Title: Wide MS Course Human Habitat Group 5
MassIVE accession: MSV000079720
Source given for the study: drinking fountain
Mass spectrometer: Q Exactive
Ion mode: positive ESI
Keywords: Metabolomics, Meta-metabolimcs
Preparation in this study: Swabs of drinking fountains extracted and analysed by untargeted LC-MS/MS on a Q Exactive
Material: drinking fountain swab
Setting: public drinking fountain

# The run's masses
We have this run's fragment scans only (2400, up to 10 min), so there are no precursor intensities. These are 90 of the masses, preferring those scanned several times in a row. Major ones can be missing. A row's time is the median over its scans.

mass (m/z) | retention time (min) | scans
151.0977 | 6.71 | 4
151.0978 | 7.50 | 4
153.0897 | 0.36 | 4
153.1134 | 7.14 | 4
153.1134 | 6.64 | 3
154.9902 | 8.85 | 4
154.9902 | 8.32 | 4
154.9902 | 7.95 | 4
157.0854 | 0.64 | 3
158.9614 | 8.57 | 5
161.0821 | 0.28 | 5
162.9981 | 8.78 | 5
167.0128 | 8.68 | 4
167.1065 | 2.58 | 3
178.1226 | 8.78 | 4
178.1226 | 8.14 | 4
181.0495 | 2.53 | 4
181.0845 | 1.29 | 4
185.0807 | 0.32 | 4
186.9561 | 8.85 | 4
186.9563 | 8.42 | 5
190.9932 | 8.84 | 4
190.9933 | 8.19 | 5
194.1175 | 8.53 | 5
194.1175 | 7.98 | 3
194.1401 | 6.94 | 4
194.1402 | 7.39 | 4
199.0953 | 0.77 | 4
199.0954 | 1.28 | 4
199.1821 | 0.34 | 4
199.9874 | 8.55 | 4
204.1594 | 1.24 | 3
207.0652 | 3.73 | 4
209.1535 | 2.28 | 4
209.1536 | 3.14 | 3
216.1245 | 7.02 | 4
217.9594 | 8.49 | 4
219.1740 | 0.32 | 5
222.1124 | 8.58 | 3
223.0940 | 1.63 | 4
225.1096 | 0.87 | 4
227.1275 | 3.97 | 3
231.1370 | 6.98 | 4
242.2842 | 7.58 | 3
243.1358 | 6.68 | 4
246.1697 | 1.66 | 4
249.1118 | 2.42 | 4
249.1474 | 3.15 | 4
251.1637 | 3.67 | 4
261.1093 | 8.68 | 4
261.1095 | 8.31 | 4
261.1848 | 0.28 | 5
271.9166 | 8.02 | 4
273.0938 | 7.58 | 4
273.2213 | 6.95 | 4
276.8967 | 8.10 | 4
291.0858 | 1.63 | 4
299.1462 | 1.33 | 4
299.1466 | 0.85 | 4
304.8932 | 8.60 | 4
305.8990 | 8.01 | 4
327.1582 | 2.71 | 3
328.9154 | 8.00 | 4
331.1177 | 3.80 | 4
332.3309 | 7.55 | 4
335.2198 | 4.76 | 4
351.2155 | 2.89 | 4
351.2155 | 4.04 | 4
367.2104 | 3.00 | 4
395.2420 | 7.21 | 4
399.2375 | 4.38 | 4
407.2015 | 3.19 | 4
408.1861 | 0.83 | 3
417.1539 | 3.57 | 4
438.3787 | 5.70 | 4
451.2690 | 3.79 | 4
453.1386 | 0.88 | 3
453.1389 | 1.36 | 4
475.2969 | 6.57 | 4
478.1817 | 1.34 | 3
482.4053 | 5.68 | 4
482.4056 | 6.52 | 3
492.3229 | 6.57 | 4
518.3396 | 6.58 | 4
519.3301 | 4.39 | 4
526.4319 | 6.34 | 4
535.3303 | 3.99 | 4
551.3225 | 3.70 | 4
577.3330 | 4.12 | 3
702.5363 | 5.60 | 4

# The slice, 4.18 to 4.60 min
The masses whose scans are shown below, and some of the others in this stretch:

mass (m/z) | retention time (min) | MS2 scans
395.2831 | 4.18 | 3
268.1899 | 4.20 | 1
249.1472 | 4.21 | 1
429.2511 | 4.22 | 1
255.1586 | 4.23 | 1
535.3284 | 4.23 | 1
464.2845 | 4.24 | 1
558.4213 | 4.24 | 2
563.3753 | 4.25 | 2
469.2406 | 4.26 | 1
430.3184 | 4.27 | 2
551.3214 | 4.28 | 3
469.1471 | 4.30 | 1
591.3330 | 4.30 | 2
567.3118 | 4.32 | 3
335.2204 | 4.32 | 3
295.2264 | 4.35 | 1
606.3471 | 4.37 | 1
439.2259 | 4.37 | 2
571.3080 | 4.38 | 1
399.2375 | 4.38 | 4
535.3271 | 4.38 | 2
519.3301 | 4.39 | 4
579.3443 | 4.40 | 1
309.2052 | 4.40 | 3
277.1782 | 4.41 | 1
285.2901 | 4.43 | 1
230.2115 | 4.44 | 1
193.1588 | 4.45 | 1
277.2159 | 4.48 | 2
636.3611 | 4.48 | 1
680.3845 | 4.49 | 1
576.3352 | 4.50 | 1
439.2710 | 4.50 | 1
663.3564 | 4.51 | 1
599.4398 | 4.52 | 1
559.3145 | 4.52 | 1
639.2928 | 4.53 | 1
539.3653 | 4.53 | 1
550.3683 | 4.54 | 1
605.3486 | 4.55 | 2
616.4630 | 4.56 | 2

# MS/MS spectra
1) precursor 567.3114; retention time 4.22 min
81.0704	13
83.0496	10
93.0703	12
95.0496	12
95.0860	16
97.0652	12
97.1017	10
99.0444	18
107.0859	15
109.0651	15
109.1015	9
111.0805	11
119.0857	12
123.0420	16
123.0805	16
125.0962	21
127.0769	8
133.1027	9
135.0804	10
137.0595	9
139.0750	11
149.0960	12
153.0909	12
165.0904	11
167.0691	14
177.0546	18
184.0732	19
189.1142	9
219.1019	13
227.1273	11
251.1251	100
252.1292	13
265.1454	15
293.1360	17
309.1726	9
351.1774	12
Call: Best ion formula, uncertain: C28H48NaO10+. This spectrum alone may not be enough to confirm it. Confidence 0.55.
Fragment ions: 81.0704 C6H9+; 83.0496 C5H7O+; 93.0703 C7H9+; 95.0496 C6H7O+; 95.0860 C7H11+; 97.0652 C6H9O+; 97.1017 C7H13+; 99.0444 C5H7O2+; 107.0859 C8H11+; 109.0651 C7H9O+; 109.1015 C8H13+; 111.0805 C7H11O+; 119.0857 C9H11+; 123.0420 C5H8NaO2+; 137.0595 C8H9O2+; 139.0750 C8H11O2+; 153.0909 C9H13O2+; 165.0904 C10H13O2+; 177.0546 C10H9O3+; 219.1019 C13H15O3+; 227.1273 C12H19O4+; 251.1251 C12H20NaO4+; 293.1360 C14H22NaO5+; 351.1774 C17H28NaO6+

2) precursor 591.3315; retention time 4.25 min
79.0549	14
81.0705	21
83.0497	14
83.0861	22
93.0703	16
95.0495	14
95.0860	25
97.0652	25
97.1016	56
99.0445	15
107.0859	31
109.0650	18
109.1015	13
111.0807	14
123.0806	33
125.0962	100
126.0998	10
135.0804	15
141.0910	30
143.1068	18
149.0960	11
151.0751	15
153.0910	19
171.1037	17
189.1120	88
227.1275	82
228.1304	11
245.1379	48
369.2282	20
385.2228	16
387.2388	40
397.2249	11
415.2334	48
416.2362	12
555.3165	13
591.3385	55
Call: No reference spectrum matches. Candidate ion formulas, none certain: C36H47O7+, score 0.72. If C36H47O7+: fragments: 387.2388 C20H35O7+, 385.2228 C20H33O7+, 369.2282 C20H33O6+, 245.1379 C12H21O5+, 227.1275 C12H19O4+, 189.1120 C9H17O4+, 153.0910 C9H13O2+, 151.0751 C9H11O2+, 143.1068 C8H15O2+, 141.0910 C8H13O2+, 111.0807 C7H11O+, 109.1015 C8H13+, 109.0650 C7H9O+, 107.0859 C8H11+, 99.0445 C5H7O2+, 97.1016 C7H13+, 97.0652 C6H9O+, 95.0860 C7H11+, 95.0495 C6H7O+, 93.0703 C7H9+, 83.0861 C6H11+, 83.0497 C5H7O+, 81.0705 C6H9+, 79.0549 C6H7+.

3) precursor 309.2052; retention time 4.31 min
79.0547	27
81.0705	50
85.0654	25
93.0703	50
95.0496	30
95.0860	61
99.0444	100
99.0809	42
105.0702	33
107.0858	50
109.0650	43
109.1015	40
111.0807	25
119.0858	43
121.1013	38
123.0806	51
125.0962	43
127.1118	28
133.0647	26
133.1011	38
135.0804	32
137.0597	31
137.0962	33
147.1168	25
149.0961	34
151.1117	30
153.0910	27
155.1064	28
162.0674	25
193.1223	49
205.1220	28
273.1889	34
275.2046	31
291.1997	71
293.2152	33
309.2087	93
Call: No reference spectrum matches. No confident formula. By mass alone: 151.1117 C10H15O+, 147.1168 C11H15+, 137.0962 C9H13O+, 133.1011 C10H13+, 127.1118 C8H15O+, 119.0858 C9H11+, 111.0807 C7H11O+, 109.1015 C8H13+, 109.0650 C7H9O+, 107.0858 C8H11+, 105.0702 C8H9+, 99.0809 C6H11O+, 99.0444 C5H7O2+, 95.0860 C7H11+, 95.0496 C6H7O+, 93.0703 C7H9+, 85.0654 C5H9O+, 81.0705 C6H9+, 79.0547 C6H7+.

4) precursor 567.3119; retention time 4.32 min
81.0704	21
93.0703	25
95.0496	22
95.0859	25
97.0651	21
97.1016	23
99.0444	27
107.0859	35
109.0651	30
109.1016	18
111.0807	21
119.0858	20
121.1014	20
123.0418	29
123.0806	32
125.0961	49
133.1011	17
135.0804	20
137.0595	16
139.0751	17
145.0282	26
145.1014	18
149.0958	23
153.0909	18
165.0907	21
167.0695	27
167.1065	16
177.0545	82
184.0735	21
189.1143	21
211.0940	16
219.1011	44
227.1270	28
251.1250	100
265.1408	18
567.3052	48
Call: Best ion formula, uncertain: C28H48NaO10+. This spectrum alone may not be enough to confirm it. Confidence 0.56.
Fragment ions: 81.0704 C6H9+; 93.0703 C7H9+; 95.0496 C6H7O+; 95.0859 C7H11+; 97.0651 C6H9O+; 97.1016 C7H13+; 99.0444 C5H7O2+; 107.0859 C8H11+; 109.0651 C7H9O+; 109.1016 C8H13+; 111.0807 C7H11O+; 119.0858 C9H11+; 123.0418 C5H8NaO2+; 133.1011 C10H13+; 137.0595 C8H9O2+; 139.0751 C8H11O2+; 145.0282 C9H5O2+; 145.1014 C11H13+; 153.0909 C9H13O2+; 165.0907 C10H13O2+; 167.0695 C9H11O3+; 167.1065 C10H15O2+; 177.0545 C10H9O3+; 211.0940 C9H16NaO4+; 219.1011 C13H15O3+; 227.1270 C12H19O4+; 251.1250 C12H20NaO4+; 265.1408 C13H22NaO4+

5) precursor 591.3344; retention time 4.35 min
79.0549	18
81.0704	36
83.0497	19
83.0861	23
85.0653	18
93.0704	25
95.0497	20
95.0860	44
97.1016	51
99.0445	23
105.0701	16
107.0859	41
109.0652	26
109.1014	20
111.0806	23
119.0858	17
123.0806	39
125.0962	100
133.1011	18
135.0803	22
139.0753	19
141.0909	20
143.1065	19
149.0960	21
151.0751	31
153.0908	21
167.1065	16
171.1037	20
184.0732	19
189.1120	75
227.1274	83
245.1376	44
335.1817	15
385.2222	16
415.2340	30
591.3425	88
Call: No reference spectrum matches. Candidate ion formulas, none certain: C29H51O12+, score 0.17. By mass alone: 143.1065 C8H15O2+, 141.0909 C8H13O2+, 133.1011 C10H13+, 119.0858 C9H11+, 111.0806 C7H11O+, 109.1014 C8H13+, 109.0652 C7H9O+, 107.0859 C8H11+, 105.0701 C8H9+, 99.0445 C5H7O2+, 97.1016 C7H13+, 95.0860 C7H11+, 95.0497 C6H7O+, 93.0704 C7H9+, 85.0653 C5H9O+, 83.0861 C6H11+, 83.0497 C5H7O+, 81.0704 C6H9+, 79.0549 C6H7+.

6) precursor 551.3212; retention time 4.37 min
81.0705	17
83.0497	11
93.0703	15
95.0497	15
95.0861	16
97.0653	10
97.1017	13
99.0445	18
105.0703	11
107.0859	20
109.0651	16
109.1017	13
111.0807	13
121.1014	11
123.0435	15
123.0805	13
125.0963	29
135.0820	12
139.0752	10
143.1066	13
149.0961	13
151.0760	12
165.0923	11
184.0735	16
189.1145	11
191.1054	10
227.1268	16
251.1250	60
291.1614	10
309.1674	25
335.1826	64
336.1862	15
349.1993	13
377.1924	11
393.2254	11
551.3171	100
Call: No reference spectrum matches. No confident formula. By mass alone: 151.0760 C9H11O2+, 143.1066 C8H15O2+, 111.0807 C7H11O+, 109.1017 C8H13+, 109.0651 C7H9O+, 107.0859 C8H11+, 105.0703 C8H9+, 99.0445 C5H7O2+, 97.1017 C7H13+, 97.0653 C6H9O+, 95.0861 C7H11+, 95.0497 C6H7O+, 93.0703 C7H9+, 83.0497 C5H7O+, 81.0705 C6H9+.

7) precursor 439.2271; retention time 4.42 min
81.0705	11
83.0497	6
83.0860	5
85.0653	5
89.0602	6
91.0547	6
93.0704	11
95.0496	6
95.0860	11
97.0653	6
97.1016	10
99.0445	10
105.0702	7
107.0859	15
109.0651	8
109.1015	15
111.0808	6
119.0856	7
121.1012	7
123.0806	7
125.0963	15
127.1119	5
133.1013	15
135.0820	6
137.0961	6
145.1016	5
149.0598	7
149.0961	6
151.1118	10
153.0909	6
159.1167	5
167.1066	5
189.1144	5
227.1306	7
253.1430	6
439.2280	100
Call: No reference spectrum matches. No confident formula. By mass alone: 159.1167 C12H15+, 151.1118 C10H15O+, 145.1016 C11H13+, 137.0961 C9H13O+, 133.1013 C10H13+, 127.1119 C8H15O+, 119.0856 C9H11+, 111.0808 C7H11O+, 109.1015 C8H13+, 109.0651 C7H9O+, 107.0859 C8H11+, 105.0702 C8H9+, 99.0445 C5H7O2+, 97.1016 C7H13+, 97.0653 C6H9O+, 95.0860 C7H11+, 95.0496 C6H7O+, 93.0704 C7H9+, 91.0547 C7H7+, 89.0602 C4H9O2+, 85.0653 C5H9O+, 83.0860 C6H11+, 83.0497 C5H7O+, 81.0705 C6H9+. Often a marker: 91.0547 (benzyl or tropylium), 89.0602 (polyethylene glycol unit); isomers are possible.

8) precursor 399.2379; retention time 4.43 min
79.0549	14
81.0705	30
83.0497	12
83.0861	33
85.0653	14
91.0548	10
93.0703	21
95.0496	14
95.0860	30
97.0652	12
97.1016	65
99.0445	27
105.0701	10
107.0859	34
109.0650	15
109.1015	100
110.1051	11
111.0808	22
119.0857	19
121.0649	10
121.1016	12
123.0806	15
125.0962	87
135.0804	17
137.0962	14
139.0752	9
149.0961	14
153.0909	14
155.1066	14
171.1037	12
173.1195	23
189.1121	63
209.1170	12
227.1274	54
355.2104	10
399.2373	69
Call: Ion C21H35O7+, likely [M+H]+ of C21H34O7; structure open. Confidence 0.71.
Fragment ions: 79.0549 C6H7+; 81.0705 C6H9+; 83.0497 C5H7O+; 83.0861 C6H11+; 85.0653 C5H9O+; 91.0548 C7H7+; 93.0703 C7H9+; 95.0496 C6H7O+; 95.0860 C7H11+; 97.0652 C6H9O+; 97.1016 C7H13+; 99.0445 C5H7O2+; 105.0701 C8H9+; 107.0859 C8H11+; 109.0650 C7H9O+; 109.1015 C8H13+; 111.0808 C7H11O+; 119.0857 C9H11+; 121.0649 C8H9O+; 137.0962 C9H13O+; 139.0752 C8H11O2+; 153.0909 C9H13O2+; 155.1066 C9H15O2+; 189.1121 C9H17O4+; 209.1170 C12H17O3+; 227.1274 C12H19O4+; 355.2104 C19H31O6+ loss of C2H4O; 399.2373 precursor

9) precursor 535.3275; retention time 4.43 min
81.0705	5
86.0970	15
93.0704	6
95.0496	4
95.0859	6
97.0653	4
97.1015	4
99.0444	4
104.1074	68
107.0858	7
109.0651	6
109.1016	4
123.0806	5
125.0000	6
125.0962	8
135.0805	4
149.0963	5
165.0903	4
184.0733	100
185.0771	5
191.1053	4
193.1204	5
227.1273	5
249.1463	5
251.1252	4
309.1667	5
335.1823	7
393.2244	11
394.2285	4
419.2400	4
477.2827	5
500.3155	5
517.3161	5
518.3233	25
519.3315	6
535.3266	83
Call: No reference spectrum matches. No confident formula. By mass alone: 109.0651 C7H9O+, 107.0858 C8H11+, 104.1074 C5H14NO+, 95.0859 C7H11+, 93.0704 C7H9+, 86.0970 C5H12N+, 81.0705 C6H9+. Often a marker: 104.1074 (choline); isomers are possible.

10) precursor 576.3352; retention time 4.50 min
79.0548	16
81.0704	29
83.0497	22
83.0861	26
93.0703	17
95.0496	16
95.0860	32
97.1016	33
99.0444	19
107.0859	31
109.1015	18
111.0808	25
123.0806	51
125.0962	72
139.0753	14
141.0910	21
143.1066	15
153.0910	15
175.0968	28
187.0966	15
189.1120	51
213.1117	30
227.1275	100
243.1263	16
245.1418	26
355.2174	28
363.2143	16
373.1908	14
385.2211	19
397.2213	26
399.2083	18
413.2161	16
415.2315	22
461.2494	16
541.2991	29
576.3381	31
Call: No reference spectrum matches. Candidate ion formulas, none certain: C32H50NO6S+, score 0.76. If C32H50NO6S+: peaks explained: 541.2991 C32H45O5S+, 461.2494 C30H37O2S+, 415.2315 C25H35O3S+, 413.2161 C25H33O3S+, 397.2213 C25H33O2S+, 385.2211 C24H33O2S+, 227.1275 C12H19O4+, 213.1117 C11H17O4+, 189.1120 C9H17O4+, 187.0966 C9H15O4+, 175.0968 C8H15O4+, 153.0910 C9H13O2+, 143.1066 C8H15O2+, 141.0910 C8H13O2+, 139.0753 C8H11O2+, 111.0808 C7H11O+, 109.1015 C8H13+, 107.0859 C8H11+, 99.0444 C5H7O2+, 97.1016 C7H13+, 95.0860 C7H11+, 95.0496 C6H7O+, 93.0703 C7H9+, 83.0861 C6H11+, 83.0497 C5H7O+, 81.0704 C6H9+, 79.0548 C6H7+. Precursor loses H2O + NH3 to 541.2991.

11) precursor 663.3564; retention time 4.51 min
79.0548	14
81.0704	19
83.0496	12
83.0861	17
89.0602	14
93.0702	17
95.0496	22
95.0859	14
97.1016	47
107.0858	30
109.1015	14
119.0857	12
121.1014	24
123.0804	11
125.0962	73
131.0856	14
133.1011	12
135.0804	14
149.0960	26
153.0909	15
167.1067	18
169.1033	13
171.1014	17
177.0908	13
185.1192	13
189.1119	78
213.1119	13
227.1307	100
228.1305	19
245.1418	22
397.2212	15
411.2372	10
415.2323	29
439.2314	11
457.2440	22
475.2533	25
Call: Ion C32H55O14+, likely [M+H]+ of C32H54O14; structure open. Confidence 0.89.
Fragment ions: 79.0548 C6H7+; 81.0704 C6H9+; 83.0496 C5H7O+; 83.0861 C6H11+; 89.0602 C4H9O2+; 93.0702 C7H9+; 95.0496 C6H7O+; 95.0859 C7H11+; 97.1016 C7H13+; 107.0858 C8H11+; 109.1015 C8H13+; 119.0857 C9H11+; 131.0856 C10H11+; 133.1011 C10H13+; 153.0909 C9H13O2+; 167.1067 C10H15O2+; 171.1014 C9H15O3+; 177.0908 C11H13O2+; 189.1119 C9H17O4+; 213.1119 C11H17O4+; 397.2212 C21H33O7+; 411.2372 C22H35O7+; 415.2323 C21H35O8+; 439.2314 C23H35O8+; 457.2440 C23H37O9+; 475.2533 C23H39O10+

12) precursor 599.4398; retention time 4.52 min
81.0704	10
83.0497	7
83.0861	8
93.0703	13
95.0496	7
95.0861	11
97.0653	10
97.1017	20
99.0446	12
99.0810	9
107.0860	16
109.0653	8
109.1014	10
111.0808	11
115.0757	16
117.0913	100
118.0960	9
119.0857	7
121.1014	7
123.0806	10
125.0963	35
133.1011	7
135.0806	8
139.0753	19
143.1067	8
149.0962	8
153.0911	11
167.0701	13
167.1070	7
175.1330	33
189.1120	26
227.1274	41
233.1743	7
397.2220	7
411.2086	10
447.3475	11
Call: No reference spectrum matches. Candidate ion formulas, none certain: C36H59N2O5+, score 0.13. By mass alone: 143.1067 C8H15O2+, 133.1011 C10H13+, 119.0857 C9H11+, 117.0913 C6H13O2+, 115.0757 C6H11O2+, 111.0808 C7H11O+, 109.1014 C8H13+, 109.0653 C7H9O+, 107.0860 C8H11+, 99.0810 C6H11O+, 99.0446 C5H7O2+, 97.1017 C7H13+, 97.0653 C6H9O+, 95.0861 C7H11+, 95.0496 C6H7O+, 93.0703 C7H9+, 83.0861 C6H11+, 83.0497 C5H7O+, 81.0704 C6H9+.

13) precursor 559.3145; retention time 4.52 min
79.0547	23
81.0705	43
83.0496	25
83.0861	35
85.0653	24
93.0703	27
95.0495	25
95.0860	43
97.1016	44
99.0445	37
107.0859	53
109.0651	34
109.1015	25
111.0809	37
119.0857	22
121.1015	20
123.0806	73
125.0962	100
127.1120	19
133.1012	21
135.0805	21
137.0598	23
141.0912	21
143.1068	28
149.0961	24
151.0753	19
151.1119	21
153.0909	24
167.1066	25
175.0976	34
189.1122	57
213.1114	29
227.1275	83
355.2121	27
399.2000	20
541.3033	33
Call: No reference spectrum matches. No confident formula. Precursor loses H2O to 541.3033. By mass alone: 151.1119 C10H15O+, 143.1068 C8H15O2+, 141.0912 C8H13O2+, 133.1012 C10H13+, 127.1120 C8H15O+, 119.0857 C9H11+, 111.0809 C7H11O+, 109.1015 C8H13+, 109.0651 C7H9O+, 107.0859 C8H11+, 99.0445 C5H7O2+, 97.1016 C7H13+, 95.0860 C7H11+, 95.0495 C6H7O+, 93.0703 C7H9+, 85.0653 C5H9O+, 83.0861 C6H11+, 83.0496 C5H7O+, 81.0705 C6H9+, 79.0547 C6H7+.

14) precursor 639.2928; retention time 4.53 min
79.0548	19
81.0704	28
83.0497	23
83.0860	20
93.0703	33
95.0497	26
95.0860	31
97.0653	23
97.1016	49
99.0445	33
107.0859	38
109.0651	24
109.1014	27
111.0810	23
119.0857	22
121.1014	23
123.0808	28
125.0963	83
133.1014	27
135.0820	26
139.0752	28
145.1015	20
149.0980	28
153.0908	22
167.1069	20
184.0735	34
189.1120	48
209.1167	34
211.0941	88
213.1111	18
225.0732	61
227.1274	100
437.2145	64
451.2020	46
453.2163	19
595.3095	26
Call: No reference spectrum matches. No confident formula. By mass alone: 145.1015 C11H13+, 133.1014 C10H13+, 119.0857 C9H11+, 111.0810 C7H11O+, 109.1014 C8H13+, 109.0651 C7H9O+, 107.0859 C8H11+, 99.0445 C5H7O2+, 97.1016 C7H13+, 97.0653 C6H9O+, 95.0860 C7H11+, 95.0497 C6H7O+, 93.0703 C7H9+, 83.0860 C6H11+, 83.0497 C5H7O+, 81.0704 C6H9+, 79.0548 C6H7+.

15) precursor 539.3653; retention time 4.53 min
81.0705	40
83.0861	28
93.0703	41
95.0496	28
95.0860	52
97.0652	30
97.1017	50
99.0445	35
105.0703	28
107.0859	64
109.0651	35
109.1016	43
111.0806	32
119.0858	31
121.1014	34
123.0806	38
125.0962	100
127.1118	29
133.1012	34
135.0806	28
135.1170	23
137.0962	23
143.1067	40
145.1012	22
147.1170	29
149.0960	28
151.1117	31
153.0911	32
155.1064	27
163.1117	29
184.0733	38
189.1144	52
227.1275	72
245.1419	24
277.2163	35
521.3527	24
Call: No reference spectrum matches. No confident formula. By mass alone: 163.1117 C11H15O+, 151.1117 C10H15O+, 147.1170 C11H15+, 145.1012 C11H13+, 143.1067 C8H15O2+, 137.0962 C9H13O+, 135.1170 C10H15+, 133.1012 C10H13+, 127.1118 C8H15O+, 119.0858 C9H11+, 111.0806 C7H11O+, 109.1016 C8H13+, 109.0651 C7H9O+, 107.0859 C8H11+, 105.0703 C8H9+, 99.0445 C5H7O2+, 97.1017 C7H13+, 97.0652 C6H9O+, 95.0860 C7H11+, 95.0496 C6H7O+, 93.0703 C7H9+, 83.0861 C6H11+, 81.0705 C6H9+.

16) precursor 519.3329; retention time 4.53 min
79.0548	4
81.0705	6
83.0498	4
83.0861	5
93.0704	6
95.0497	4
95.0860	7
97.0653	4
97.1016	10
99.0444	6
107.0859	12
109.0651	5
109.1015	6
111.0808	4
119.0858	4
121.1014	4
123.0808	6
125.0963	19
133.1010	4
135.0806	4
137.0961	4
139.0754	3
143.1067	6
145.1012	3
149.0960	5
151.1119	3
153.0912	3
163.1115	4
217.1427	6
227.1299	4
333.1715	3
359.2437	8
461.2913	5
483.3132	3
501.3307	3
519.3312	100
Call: Best ion formula, uncertain: C30H47O7+. This scan alone may not settle the call. Confidence 0.70.
Fragment ions: 79.0548 C6H7+; 81.0705 C6H9+; 83.0498 C5H7O+; 83.0861 C6H11+; 93.0704 C7H9+; 95.0497 C6H7O+; 95.0860 C7H11+; 97.0653 C6H9O+; 97.1016 C7H13+; 99.0444 C5H7O2+; 107.0859 C8H11+; 109.0651 C7H9O+; 109.1015 C8H13+; 111.0808 C7H11O+; 119.0858 C9H11+; 133.1010 C10H13+; 137.0961 C9H13O+; 139.0754 C8H11O2+; 143.1067 C8H15O2+; 145.1012 C11H13+; 151.1119 C10H15O+; 153.0912 C9H13O2+; 163.1115 C11H15O+; 217.1427 C11H21O4+; 359.2437 C19H35O6+; 461.2913 C27H41O6+ loss of C3H6O; 519.3312 precursor

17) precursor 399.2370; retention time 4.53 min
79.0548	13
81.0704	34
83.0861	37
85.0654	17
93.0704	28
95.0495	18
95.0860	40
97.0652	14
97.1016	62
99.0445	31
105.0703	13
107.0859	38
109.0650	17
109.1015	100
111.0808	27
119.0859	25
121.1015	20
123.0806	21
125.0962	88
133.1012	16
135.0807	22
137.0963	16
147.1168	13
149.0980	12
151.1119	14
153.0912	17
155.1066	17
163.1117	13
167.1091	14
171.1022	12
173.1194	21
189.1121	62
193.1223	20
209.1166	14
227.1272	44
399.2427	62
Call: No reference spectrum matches. Candidate ion formulas, none certain: C21H35O7+, score 0.86. Top candidate: [M+H]+ of C21H34O7. If C21H35O7+: assigned ions: 227.1272 C12H19O4+, 209.1166 C12H17O3+, 193.1223 C12H17O2+, 189.1121 C9H17O4+, 171.1022 C9H15O3+, 163.1117 C11H15O+, 155.1066 C9H15O2+, 153.0912 C9H13O2+, 151.1119 C10H15O+, 147.1168 C11H15+, 137.0963 C9H13O+, 133.1012 C10H13+, 119.0859 C9H11+, 111.0808 C7H11O+, 109.1015 C8H13+, 109.0650 C7H9O+, 107.0859 C8H11+, 105.0703 C8H9+, 99.0445 C5H7O2+, 97.1016 C7H13+, 97.0652 C6H9O+, 95.0860 C7H11+, 95.0495 C6H7O+, 93.0704 C7H9+, 85.0654 C5H9O+, 83.0861 C6H11+, 81.0704 C6H9+, 79.0548 C6H7+.

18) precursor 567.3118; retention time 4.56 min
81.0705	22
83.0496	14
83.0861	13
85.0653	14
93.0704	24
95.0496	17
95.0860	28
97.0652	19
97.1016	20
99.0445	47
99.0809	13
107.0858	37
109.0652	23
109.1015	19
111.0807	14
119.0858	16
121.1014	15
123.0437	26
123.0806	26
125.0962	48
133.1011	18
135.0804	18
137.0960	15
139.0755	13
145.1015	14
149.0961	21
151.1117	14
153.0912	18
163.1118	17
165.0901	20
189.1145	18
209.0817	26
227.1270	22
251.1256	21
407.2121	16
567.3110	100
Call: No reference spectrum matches. Candidate ion formulas, none certain: C25H47N2O12+, score 0.38. By mass alone: 163.1118 C11H15O+, 151.1117 C10H15O+, 145.1015 C11H13+, 137.0960 C9H13O+, 133.1011 C10H13+, 119.0858 C9H11+, 111.0807 C7H11O+, 109.1015 C8H13+, 109.0652 C7H9O+, 107.0858 C8H11+, 99.0809 C6H11O+, 99.0445 C5H7O2+, 97.1016 C7H13+, 97.0652 C6H9O+, 95.0860 C7H11+, 95.0496 C6H7O+, 93.0704 C7H9+, 85.0653 C5H9O+, 83.0861 C6H11+, 83.0496 C5H7O+, 81.0705 C6H9+.

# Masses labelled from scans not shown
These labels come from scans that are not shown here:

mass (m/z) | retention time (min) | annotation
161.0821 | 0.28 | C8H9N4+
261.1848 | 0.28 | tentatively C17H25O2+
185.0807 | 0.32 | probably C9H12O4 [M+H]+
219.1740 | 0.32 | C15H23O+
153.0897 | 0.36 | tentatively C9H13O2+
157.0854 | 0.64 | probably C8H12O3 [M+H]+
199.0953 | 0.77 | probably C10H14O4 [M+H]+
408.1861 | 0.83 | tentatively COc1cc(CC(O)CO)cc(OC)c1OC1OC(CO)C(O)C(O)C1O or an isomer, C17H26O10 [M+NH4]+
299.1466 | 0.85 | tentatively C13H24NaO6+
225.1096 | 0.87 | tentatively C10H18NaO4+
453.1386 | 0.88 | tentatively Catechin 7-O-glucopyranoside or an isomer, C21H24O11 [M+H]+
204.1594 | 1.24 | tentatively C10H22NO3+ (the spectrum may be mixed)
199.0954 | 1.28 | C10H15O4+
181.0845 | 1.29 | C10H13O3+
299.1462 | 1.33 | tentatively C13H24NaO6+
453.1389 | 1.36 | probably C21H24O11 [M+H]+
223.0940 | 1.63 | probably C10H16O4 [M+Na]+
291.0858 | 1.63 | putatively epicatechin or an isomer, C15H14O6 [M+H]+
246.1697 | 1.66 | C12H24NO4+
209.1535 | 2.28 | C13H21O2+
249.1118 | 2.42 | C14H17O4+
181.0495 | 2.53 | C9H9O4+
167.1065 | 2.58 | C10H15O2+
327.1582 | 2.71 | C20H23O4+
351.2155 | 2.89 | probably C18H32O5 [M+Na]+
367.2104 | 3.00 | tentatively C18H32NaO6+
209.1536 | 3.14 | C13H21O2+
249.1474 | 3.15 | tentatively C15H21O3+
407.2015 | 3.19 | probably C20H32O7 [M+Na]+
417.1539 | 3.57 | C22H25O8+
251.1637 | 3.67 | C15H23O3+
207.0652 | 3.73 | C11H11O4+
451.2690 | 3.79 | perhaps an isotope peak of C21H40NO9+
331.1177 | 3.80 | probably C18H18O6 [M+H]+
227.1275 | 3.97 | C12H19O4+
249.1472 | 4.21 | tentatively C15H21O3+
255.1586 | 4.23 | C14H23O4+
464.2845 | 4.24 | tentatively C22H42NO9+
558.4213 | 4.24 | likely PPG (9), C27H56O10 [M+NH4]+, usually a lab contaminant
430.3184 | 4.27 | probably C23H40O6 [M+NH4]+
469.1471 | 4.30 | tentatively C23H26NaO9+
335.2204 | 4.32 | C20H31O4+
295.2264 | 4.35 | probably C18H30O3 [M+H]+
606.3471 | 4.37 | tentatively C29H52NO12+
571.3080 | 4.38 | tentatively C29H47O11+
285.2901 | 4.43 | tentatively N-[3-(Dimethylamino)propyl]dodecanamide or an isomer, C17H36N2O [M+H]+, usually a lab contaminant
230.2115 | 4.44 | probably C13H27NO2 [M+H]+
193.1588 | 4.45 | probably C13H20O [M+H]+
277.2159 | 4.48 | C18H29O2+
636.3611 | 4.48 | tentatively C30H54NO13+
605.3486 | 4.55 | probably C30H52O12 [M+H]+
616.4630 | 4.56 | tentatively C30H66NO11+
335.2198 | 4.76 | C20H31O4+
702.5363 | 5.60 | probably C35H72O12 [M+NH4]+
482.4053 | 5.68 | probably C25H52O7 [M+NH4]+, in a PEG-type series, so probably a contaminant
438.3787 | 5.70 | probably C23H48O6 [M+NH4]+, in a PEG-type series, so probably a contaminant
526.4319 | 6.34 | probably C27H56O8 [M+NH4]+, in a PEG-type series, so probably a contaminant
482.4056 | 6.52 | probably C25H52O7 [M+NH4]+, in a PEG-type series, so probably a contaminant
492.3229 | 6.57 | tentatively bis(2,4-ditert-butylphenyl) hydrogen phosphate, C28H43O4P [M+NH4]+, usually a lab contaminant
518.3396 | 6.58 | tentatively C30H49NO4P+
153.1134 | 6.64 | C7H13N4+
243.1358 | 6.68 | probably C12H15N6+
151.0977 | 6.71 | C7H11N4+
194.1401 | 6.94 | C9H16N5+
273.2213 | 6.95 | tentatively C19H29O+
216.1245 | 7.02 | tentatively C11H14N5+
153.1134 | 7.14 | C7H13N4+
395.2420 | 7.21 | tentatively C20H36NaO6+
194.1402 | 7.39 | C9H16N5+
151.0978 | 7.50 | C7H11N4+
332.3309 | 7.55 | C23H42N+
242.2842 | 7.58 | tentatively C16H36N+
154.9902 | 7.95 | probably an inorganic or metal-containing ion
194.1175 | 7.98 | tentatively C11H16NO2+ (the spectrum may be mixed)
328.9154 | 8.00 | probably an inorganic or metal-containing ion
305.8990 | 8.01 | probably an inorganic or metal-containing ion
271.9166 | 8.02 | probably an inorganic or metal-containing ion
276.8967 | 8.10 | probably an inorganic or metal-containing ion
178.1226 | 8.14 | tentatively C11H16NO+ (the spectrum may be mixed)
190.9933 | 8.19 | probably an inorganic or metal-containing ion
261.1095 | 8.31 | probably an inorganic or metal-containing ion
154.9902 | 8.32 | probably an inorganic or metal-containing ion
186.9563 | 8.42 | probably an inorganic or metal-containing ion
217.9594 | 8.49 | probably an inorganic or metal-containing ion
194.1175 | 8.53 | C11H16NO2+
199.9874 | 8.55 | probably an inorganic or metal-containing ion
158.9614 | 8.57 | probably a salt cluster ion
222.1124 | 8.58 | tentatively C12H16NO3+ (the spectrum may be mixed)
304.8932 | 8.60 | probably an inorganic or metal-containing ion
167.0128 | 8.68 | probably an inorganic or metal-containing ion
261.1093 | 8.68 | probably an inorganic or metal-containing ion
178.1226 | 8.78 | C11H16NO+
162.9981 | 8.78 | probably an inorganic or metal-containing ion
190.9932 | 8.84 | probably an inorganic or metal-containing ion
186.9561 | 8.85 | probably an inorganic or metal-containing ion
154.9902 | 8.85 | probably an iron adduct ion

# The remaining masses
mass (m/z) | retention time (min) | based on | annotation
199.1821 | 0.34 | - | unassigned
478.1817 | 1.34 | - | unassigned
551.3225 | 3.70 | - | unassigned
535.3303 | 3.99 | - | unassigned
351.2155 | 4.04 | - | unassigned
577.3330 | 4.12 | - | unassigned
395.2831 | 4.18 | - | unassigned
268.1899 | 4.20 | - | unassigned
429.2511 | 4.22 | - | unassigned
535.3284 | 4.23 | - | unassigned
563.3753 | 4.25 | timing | probably [M+Na]+ of the molecule that gives 558.4213 (likely PPG (9)), usually a lab contaminant
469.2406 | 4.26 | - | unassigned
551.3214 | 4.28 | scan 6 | unassigned
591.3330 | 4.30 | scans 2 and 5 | unassigned
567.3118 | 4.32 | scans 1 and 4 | tentatively C28H48NaO10+
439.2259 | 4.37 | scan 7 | unassigned
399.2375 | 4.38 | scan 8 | probably C21H34O7 [M+H]+
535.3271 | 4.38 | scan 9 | unassigned
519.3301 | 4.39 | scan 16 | tentatively C30H47O7+
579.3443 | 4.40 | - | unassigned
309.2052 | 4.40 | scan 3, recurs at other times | unassigned (perhaps background, or a peak's tail)
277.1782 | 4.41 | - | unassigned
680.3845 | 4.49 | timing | probably [M+NH4]+ of the molecule that gives 663.3564 (C32H54O14)
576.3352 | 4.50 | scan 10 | unassigned
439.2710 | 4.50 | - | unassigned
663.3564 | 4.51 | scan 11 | probably C32H54O14 [M+H]+
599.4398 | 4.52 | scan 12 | unassigned
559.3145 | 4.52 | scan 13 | unassigned
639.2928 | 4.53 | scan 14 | unassigned
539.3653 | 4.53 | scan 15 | unassigned
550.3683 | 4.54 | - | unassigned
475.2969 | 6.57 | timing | probably [M+H]+ of the molecule that gives 492.3229 (C28H43O4P), usually a lab contaminant
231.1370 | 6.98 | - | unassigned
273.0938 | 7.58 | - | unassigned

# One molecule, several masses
- At 4.24 min, 2 masses probably come from one molecule, likely PPG (9) (C27H56O10), usually a lab contaminant: 558.4213 [M+NH4]+ and 563.3753 [M+Na]+.
- At 4.51 min, 2 masses probably come from one molecule, C32H54O14: 663.3564 [M+H]+ and 680.3845 [M+NH4]+.
- At 6.57 min, 2 masses probably come from one molecule, tentatively bis(2,4-ditert-butylphenyl) hydrogen phosphate (C28H43O4P), usually a lab contaminant: 492.3229 [M+NH4]+ and 475.2969 [M+H]+.